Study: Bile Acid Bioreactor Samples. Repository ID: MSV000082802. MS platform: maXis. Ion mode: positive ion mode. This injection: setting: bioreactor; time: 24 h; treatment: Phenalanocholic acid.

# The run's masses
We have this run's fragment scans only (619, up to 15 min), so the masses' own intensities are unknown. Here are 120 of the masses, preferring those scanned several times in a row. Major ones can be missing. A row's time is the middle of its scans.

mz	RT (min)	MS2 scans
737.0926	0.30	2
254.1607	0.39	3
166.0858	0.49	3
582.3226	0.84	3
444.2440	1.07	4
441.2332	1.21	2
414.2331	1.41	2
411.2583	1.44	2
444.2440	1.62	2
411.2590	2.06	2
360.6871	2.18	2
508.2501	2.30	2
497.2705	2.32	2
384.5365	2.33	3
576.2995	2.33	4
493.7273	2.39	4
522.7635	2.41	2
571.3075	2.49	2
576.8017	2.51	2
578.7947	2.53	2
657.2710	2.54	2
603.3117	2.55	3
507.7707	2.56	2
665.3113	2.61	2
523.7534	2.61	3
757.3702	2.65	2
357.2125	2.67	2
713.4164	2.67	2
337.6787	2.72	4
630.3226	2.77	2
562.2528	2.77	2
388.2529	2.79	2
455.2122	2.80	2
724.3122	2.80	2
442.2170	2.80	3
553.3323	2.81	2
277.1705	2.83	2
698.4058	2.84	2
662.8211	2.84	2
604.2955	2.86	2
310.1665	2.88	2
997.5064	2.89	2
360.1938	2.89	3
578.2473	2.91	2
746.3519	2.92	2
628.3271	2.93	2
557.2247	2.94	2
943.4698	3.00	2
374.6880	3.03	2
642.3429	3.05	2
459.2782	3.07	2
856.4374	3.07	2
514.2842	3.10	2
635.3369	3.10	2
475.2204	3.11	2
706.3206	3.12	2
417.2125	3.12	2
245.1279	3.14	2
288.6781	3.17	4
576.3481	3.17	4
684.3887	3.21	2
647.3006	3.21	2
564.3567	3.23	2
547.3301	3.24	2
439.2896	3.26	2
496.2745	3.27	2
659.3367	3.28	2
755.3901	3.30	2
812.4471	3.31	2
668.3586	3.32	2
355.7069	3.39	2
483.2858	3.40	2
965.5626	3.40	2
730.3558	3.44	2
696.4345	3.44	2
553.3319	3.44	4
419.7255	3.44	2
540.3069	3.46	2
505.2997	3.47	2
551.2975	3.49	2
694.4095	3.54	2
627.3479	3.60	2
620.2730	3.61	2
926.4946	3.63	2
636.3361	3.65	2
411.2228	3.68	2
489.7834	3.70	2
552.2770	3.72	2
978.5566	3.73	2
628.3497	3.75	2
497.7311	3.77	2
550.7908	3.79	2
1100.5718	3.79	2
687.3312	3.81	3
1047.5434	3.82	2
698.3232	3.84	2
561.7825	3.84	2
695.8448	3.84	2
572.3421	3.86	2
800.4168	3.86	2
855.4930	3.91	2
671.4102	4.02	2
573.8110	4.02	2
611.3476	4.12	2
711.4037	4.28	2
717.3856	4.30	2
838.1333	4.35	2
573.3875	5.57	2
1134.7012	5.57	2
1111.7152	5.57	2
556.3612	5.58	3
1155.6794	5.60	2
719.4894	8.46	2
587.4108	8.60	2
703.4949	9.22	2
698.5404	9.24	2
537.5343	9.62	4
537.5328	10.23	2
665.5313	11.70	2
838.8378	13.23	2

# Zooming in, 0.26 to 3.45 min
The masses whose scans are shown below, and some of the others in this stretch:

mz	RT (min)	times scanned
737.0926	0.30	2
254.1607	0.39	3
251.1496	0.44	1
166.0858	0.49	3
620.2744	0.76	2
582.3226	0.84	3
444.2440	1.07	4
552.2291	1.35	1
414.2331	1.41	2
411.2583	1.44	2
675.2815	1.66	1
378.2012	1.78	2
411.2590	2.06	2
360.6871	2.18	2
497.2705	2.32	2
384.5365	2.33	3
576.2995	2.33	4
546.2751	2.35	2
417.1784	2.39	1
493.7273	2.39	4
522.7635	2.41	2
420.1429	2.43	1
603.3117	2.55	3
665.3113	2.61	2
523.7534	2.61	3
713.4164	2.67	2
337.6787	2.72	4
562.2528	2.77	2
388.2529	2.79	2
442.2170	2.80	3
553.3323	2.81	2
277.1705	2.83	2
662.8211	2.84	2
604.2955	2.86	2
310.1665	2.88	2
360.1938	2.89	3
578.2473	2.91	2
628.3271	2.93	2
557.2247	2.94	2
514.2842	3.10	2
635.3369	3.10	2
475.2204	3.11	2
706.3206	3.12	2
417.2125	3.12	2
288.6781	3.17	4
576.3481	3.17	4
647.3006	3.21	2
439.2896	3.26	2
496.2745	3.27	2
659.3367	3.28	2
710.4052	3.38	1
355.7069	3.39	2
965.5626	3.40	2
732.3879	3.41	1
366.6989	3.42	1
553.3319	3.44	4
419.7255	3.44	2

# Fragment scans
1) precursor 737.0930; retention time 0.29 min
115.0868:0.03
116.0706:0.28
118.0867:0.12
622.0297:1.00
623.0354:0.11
Small ions: 118.0867 C5H12NO2+, 116.0706 C5H10NO2+. No formula scored well. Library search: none.

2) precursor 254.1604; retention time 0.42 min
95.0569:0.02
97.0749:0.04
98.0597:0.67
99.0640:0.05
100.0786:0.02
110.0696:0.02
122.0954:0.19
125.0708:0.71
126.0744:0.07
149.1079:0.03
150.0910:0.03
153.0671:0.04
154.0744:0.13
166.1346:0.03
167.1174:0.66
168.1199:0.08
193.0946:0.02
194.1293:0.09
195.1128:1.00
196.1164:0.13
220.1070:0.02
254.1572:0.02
[M+H]+ of C11H19N5O2; a weak lead is Verpacamide A, NC(N)=NCCCC1NC(=O)C2CCCN2C1=O or something close to it. Class: Carboxylic acids and derivatives.
Peak assignments:
  m/z 195.1128 C10H15N2O2+ (loss of CH5N3)
  m/z 194.1293 C10H16N3O+ (loss of CH4N2O)
  m/z 167.1174 C9H15N2O+ (loss of C2H5N3O)
  m/z 125.0708 C6H9N2O+
  m/z 122.0954 C8H12N+
  m/z 98.0597 C5H8NO+

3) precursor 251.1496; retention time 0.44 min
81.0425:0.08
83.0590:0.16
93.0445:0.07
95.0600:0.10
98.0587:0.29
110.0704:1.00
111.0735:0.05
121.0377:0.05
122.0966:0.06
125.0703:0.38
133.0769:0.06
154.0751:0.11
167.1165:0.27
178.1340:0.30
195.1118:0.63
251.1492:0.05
C12H19N4O2+; most likely C12H18N4O2 as [M+H]+. No structure assigned.
Peak assignments:
  m/z 251.1492 C12H19N4O2+ (precursor)
  m/z 195.1118 C10H15N2O2+ (loss of C2H4N2)
  m/z 178.1340 C10H16N3+ (loss of C2H3NO2)
  m/z 167.1165 C9H15N2O+ (loss of C3H4N2O)
  m/z 133.0769 C8H9N2+
  m/z 125.0703 C6H9N2O+
  m/z 122.0966 C8H12N+
  m/z 121.0377 C6H5N2O+
  m/z 110.0704 C5H8N3+
  m/z 95.0600 C5H7N2+
  m/z 93.0445 C5H5N2+
  m/z 83.0590 C4H7N2+
Chance of each structure for C12H18N4O2 [M+H]+:
  Cyclo(histidyl-leucyl), CC(C)CC1NC(=O)C(Cc2cnc[nH]2)NC1=O 44%
  not listed 56%

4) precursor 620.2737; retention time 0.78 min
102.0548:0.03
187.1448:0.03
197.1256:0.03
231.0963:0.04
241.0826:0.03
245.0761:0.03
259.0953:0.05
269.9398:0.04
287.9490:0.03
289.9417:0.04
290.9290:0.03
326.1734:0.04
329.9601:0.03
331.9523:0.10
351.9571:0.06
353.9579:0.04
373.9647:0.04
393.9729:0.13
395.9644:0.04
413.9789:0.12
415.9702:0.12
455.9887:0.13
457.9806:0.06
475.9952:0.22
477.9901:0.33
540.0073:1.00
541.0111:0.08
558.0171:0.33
Ion formula probably C25H42N5O13+. This scan alone may not settle the call. Some main peaks are unassigned, so the spectrum may be mixed.

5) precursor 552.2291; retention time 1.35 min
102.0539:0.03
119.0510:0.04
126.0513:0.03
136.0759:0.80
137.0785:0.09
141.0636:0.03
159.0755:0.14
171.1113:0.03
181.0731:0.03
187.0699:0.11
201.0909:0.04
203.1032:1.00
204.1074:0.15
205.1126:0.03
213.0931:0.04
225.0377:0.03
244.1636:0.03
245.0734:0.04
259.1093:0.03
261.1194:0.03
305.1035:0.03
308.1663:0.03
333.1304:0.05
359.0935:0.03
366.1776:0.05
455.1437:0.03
[M+H]+ of C24H33N5O10; a weak lead is CC(NC(=O)C(N)CC(=O)O)C(=O)NC(Cc1ccc(O)cc1)C(=O)N1CCCC1C(=O)NC(CO)C(=O)O or something close to it. Class: Polypeptides.
Peak assignments:
  m/z 203.1032 C8H15N2O4+
  m/z 159.0755 C6H11N2O3+
  m/z 136.0759 C8H10NO+

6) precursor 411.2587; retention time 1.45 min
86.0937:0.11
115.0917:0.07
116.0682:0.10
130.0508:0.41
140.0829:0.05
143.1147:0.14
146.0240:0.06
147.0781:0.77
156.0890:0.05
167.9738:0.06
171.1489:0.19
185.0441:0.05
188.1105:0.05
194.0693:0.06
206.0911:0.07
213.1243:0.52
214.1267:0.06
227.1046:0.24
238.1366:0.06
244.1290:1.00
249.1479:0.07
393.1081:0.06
C20H35N4O5+; most likely C20H34N4O5 as [M+H]+. No structure assigned.
Peak assignments:
  m/z 249.1479 C15H21O3+
  m/z 244.1290 C10H18N3O4+
  m/z 227.1046 C10H15N2O4+
  m/z 213.1243 C10H17N2O3+
  m/z 206.0911 C10H12N3O2+
  m/z 194.0693 C12H8N3+
  m/z 171.1489 C9H19N2O+
  m/z 147.0781 C5H11N2O3+
  m/z 140.0829 C6H10N3O+
  m/z 130.0508 C5H8NO3+
Chance of each structure for C20H34N4O5 [M+H]+:
  CC(C)C(N)C(=O)NC(C(=O)N1CCCC1C(=O)N1CCCC1C(=O)O)C(C)C 16%
  not listed 84%

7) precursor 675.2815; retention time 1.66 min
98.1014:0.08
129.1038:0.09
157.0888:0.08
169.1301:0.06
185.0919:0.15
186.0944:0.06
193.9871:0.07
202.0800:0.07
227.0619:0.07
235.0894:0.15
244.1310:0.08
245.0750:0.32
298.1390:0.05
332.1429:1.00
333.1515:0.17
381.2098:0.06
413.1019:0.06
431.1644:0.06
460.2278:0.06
C27H43N6O14+; most likely C27H42N6O14 as [M+H]+. No structure assigned. This scan alone may not settle the call.
Peak assignments:
  m/z 185.0919 C8H13N2O3+
  m/z 129.1038 C6H13N2O+

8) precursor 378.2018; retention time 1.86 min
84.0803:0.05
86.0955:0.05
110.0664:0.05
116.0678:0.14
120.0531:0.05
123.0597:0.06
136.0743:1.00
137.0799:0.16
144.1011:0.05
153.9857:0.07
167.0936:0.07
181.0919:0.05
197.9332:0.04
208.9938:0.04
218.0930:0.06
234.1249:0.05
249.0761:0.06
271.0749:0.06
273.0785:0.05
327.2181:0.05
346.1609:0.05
C19H28N3O5+; most likely C19H27N3O5 as [M+H]+. No structure assigned. This scan alone may not settle the call.
Peak assignments:
  m/z 249.0761 C13H13O5+
  m/z 218.0930 C11H12N3O2+
  m/z 144.1011 C7H14NO2+
  m/z 136.0743 C8H10NO+
  m/z 86.0955 C5H12N+
  m/z 84.0803 C5H10N+
Chance of each structure for C19H27N3O5 [M+H]+:
  Tyr-Val-Pro, CC(C)C(NC(=O)C(N)Cc1ccc(O)cc1)C(=O)N1CCCC1C(=O)O 27%
  Val-Tyr-Pro, CC(C)C(N)C(=O)NC(Cc1ccc(O)cc1)C(=O)N1CCCC1C(=O)O 17%
  not listed 56%

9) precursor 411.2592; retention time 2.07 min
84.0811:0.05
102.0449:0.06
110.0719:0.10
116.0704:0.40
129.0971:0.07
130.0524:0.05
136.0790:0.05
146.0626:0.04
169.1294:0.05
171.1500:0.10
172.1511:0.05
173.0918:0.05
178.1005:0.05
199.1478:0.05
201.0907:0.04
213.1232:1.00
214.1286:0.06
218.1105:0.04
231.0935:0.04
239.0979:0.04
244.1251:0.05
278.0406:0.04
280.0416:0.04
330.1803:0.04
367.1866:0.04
Likely CC(C)C(N)C(=O)NC(C(=O)N1CCCC1C(=O)N1CCCC1C(=O)O)C(C)C or a close isomer (C20H34N4O5, [M+H]+). Class: Polypeptides.
Peak assignments:
  m/z 330.1803 C18H24N3O3+
  m/z 213.1232 C10H17N2O3+
  m/z 201.0907 C13H13O2+
  m/z 199.1478 C15H19+
  m/z 173.0918 C7H13N2O3+
  m/z 171.1500 C9H19N2O+
  m/z 116.0704 C5H10NO2+
  m/z 110.0719 C5H8N3+
  m/z 84.0811 C5H10N+

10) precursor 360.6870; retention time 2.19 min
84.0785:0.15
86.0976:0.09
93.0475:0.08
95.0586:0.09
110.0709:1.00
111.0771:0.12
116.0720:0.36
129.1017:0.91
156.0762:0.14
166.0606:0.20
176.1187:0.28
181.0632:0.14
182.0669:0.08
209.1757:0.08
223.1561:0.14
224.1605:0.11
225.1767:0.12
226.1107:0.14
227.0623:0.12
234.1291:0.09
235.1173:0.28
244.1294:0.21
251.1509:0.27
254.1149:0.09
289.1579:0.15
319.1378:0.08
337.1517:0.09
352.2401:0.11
Small ions: 116.0720 C5H10NO2+, 86.0976 C5H12N+. No formula scored well. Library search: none.

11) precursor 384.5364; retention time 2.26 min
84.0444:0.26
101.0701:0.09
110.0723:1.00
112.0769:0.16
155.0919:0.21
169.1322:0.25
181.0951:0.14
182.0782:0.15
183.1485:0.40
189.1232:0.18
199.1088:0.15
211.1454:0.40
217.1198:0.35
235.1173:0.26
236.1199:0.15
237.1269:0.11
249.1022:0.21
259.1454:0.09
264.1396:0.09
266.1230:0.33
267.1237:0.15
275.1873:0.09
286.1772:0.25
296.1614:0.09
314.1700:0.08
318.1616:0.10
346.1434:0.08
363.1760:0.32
Small ions: 101.0701 C4H9N2O+. No formula scored well. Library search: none.

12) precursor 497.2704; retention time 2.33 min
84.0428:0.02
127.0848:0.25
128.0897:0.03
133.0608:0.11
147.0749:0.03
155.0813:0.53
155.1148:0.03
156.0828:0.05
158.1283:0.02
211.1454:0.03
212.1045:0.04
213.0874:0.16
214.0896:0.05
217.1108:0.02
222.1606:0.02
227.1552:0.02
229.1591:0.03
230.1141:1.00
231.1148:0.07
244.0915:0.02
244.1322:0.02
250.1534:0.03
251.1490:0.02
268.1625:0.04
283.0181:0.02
[M+H]+ of C22H36N6O7; a weak lead is CCC(C)C(NC(=O)C1CCCN1C(=O)CN)C(=O)N1CCCC1C(=O)NC(CC(N)=O)C(=O)O or something close to it. Class: Polypeptides.
Peak assignments:
  m/z 230.1141 C9H16N3O4+
  m/z 155.0813 C7H11N2O2+
  m/z 133.0608 C4H9N2O3+

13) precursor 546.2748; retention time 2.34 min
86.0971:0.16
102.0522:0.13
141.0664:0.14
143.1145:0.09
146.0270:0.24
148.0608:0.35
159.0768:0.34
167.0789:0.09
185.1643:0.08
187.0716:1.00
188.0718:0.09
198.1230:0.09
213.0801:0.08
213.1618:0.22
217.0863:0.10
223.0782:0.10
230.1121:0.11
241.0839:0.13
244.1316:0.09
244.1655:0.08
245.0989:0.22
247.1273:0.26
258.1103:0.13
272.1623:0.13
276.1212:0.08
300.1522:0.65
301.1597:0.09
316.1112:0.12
C23H40N5O10+; most likely C23H39N5O10 as [M+H]+. No structure assigned. This scan alone may not settle the call.
Peak assignments:
  m/z 301.1597 C10H25N2O8+
  m/z 247.1273 C10H19N2O5+
  m/z 244.1655 C11H22N3O3+
  m/z 217.0863 C13H13O3+
  m/z 198.1230 C9H16N3O2+
  m/z 188.0718 C11H10NO2+
  m/z 187.0716 C7H11N2O4+
  m/z 185.1643 C10H21N2O+
  m/z 159.0768 C6H11N2O3+
  m/z 141.0664 C6H9N2O2+
  m/z 86.0971 C5H12N+

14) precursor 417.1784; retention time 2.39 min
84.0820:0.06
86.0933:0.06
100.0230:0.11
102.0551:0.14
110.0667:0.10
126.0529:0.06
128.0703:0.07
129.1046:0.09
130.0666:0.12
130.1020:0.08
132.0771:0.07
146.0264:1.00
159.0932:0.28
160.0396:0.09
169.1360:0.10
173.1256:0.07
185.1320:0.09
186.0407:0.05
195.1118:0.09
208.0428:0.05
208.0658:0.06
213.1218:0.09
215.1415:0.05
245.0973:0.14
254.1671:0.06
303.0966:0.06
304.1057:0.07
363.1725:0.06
Small ions: 102.0551 C4H8NO2+, 84.0820 C5H10N+. No formula scored well. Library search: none.

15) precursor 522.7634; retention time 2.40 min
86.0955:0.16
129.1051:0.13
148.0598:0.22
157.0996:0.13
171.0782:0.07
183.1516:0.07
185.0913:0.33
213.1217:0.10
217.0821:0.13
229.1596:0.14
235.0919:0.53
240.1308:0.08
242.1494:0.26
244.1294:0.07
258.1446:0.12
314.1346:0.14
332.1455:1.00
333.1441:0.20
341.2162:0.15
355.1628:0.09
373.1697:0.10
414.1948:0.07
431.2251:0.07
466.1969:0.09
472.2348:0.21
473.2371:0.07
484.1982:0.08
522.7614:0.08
Small ions: 86.0955 C5H12N+. Often a marker: 86.0955 (leucine or isoleucine immonium); isomers are possible. No formula scored well. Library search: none.

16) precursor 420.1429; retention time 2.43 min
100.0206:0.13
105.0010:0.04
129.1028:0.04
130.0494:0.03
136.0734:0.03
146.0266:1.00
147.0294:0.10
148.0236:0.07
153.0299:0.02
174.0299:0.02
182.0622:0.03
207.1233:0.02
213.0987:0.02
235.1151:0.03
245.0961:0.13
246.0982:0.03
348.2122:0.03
C16H26N3O8S+; most likely C16H25N3O8S as [M+H]+. No structure assigned.
Peak assignments:
  m/z 148.0236 C4H6NO5+
  m/z 146.0266 C5H8NO2S+
  m/z 129.1028 C6H13N2O+
  m/z 105.0010 C3H5O2S+
  m/z 100.0206 C4H6NS+

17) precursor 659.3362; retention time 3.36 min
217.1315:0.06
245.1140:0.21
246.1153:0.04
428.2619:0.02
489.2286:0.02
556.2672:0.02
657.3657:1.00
Ion formula probably C32H47N6O9+. This scan alone may not settle the call. Some main peaks are unassigned, so the spectrum may be mixed.

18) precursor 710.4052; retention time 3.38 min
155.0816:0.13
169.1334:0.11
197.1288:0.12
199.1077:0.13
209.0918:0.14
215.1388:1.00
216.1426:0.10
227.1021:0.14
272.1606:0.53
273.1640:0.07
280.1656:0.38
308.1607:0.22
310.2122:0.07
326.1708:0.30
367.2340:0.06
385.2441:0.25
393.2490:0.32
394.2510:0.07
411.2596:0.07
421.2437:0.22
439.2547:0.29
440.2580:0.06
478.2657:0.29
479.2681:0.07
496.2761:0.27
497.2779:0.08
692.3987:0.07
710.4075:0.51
[M+H]+ of C33H55N7O10; a weak lead is CC(C)CC(NC(=O)C(NC(=O)C1CCCN1C(=O)C(N)CCC(=O)O)C(C)C)C(=O)NCC(=O)N1CCCC1C(=O)NC(C(=O)O)C(C)C or something close to it. Class: Polypeptides.
Peak assignments:
  m/z 710.4075 C33H56N7O10+ (precursor)
  m/z 692.3987 C33H54N7O9+ (loss of H2O)
  m/z 310.2122 C16H28N3O3+
  m/z 280.1656 C14H22N3O3+
  m/z 215.1388 C10H19N2O3+
  m/z 209.0918 C10H13N2O3+
  m/z 199.1077 C9H15N2O3+
  m/z 197.1288 C10H17N2O2+
  m/z 169.1334 C9H17N2O+
  m/z 155.0816 C7H11N2O2+

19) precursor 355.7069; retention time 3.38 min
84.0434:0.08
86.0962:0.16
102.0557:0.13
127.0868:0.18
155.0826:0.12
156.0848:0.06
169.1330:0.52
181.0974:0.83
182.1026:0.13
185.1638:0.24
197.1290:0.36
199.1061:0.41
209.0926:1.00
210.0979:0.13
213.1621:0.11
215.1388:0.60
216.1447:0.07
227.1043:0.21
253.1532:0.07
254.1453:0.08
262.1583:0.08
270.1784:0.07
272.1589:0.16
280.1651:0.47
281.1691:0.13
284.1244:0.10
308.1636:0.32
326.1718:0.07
Small ions: 102.0557 C4H8NO2+, 86.0962 C5H12N+. Often a marker: 86.0962 (leucine or isoleucine immonium); isomers are possible. No formula scored well. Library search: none.

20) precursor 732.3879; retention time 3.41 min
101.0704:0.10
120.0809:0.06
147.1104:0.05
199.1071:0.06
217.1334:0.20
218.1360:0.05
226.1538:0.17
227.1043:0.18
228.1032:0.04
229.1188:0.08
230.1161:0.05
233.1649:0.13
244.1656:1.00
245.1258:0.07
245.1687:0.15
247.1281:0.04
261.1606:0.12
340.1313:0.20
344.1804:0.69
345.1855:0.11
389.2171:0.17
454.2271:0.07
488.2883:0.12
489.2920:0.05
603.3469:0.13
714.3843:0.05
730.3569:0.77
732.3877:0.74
Comes out with scan 18, and together they fit one molecule, C33H55N7O10, as [M+H]+ there and [M+Na]+ here. Going by this scan only: C35H54N7O10+; most likely C35H53N7O10 as [M+H]+. No structure assigned. This scan alone may not settle the call.
Peak assignments:
  m/z 732.3877 C35H54N7O10+ (precursor)
  m/z 714.3843 C35H52N7O9+ (loss of H2O)
  m/z 603.3469 C30H47N6O7+
  m/z 244.1656 C11H22N3O3+
  m/z 233.1649 C14H21N2O+
  m/z 226.1538 C11H20N3O2+
  m/z 217.1334 C13H17N2O+
  m/z 199.1071 C9H15N2O3+
  m/z 120.0809 C8H10N+
  m/z 101.0704 C4H9N2O+

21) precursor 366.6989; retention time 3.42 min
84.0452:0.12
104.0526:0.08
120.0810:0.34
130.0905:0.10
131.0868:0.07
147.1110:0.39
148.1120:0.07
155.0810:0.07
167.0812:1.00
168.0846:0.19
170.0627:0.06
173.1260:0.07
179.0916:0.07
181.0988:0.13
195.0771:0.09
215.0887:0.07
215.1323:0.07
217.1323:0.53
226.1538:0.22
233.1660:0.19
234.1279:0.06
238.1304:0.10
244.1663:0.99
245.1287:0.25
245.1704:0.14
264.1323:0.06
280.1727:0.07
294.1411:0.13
Small ions: 147.1110 C6H15N2O2+, 84.0452 C4H6NO+. No formula scored well. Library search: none.

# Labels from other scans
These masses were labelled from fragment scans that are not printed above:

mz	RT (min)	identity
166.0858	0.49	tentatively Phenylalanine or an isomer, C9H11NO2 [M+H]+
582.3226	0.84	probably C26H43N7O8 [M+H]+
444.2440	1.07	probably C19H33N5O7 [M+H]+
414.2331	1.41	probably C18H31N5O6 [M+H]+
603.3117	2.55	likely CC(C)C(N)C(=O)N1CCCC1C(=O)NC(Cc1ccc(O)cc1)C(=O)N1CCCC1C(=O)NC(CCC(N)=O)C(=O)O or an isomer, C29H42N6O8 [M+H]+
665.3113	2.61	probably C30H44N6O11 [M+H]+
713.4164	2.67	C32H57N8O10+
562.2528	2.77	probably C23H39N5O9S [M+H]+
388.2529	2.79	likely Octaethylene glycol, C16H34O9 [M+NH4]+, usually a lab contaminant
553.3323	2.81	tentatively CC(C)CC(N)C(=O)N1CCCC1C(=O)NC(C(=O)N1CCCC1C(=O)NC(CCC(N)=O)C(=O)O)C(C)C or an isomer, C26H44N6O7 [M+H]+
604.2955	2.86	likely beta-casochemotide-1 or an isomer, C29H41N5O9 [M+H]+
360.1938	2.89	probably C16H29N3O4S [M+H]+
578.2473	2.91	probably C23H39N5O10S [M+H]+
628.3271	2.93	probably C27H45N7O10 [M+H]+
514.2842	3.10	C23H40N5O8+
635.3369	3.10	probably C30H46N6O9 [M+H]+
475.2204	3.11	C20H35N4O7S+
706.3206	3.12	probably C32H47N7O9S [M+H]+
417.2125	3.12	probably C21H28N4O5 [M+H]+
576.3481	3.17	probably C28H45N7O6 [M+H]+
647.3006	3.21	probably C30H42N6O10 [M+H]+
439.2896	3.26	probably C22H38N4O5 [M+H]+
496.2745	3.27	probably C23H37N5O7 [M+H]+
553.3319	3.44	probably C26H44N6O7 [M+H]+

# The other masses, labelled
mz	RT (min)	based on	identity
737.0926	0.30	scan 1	not assigned
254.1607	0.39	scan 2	tentatively Verpacamide A or an isomer, C11H19N5O2 [M+H]+
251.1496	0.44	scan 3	probably C12H18N4O2 [M+H]+
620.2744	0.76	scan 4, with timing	tentatively C25H42N5O13+ (the spectrum may be mixed), though it may just be [M+K]+ of the molecule that gives 582.3226 (C26H43N7O8)
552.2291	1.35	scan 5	tentatively CC(NC(=O)C(N)CC(=O)O)C(=O)NC(Cc1ccc(O)cc1)C(=O)N1CCCC1C(=O)NC(CO)C(=O)O or an isomer, C24H33N5O10 [M+H]+
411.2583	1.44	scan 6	probably C20H34N4O5 [M+H]+
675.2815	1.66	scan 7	probably C27H42N6O14 [M+H]+
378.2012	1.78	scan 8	probably C19H27N3O5 [M+H]+
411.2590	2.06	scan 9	likely CC(C)C(N)C(=O)NC(C(=O)N1CCCC1C(=O)N1CCCC1C(=O)O)C(C)C or an isomer, C20H34N4O5 [M+H]+
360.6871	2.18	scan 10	not assigned
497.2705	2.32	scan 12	tentatively CCC(C)C(NC(=O)C1CCCN1C(=O)CN)C(=O)N1CCCC1C(=O)NC(CC(N)=O)C(=O)O or an isomer, C22H36N6O7 [M+H]+
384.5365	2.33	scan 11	not assigned
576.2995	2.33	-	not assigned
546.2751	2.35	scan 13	probably C23H39N5O10 [M+H]+
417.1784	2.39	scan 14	not assigned
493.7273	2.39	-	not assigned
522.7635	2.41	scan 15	not assigned
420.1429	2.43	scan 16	probably C16H25N3O8S [M+H]+
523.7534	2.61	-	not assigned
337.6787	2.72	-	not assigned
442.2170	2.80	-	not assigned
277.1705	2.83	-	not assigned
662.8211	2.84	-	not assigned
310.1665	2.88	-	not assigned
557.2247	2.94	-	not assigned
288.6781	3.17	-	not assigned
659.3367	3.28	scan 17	tentatively C32H47N6O9+ (the spectrum may be mixed)
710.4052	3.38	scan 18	tentatively CC(C)CC(NC(=O)C(NC(=O)C1CCCN1C(=O)C(N)CCC(=O)O)C(C)C)C(=O)NCC(=O)N1CCCC1C(=O)NC(C(=O)O)C(C)C or an isomer, C33H55N7O10 [M+H]+
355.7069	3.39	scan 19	not assigned
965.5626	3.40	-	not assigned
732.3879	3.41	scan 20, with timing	probably C35H53N7O10 [M+H]+, though it may just be [M+Na]+ of the molecule that gives 710.4052 (C33H55N7O10)
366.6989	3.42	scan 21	not assigned
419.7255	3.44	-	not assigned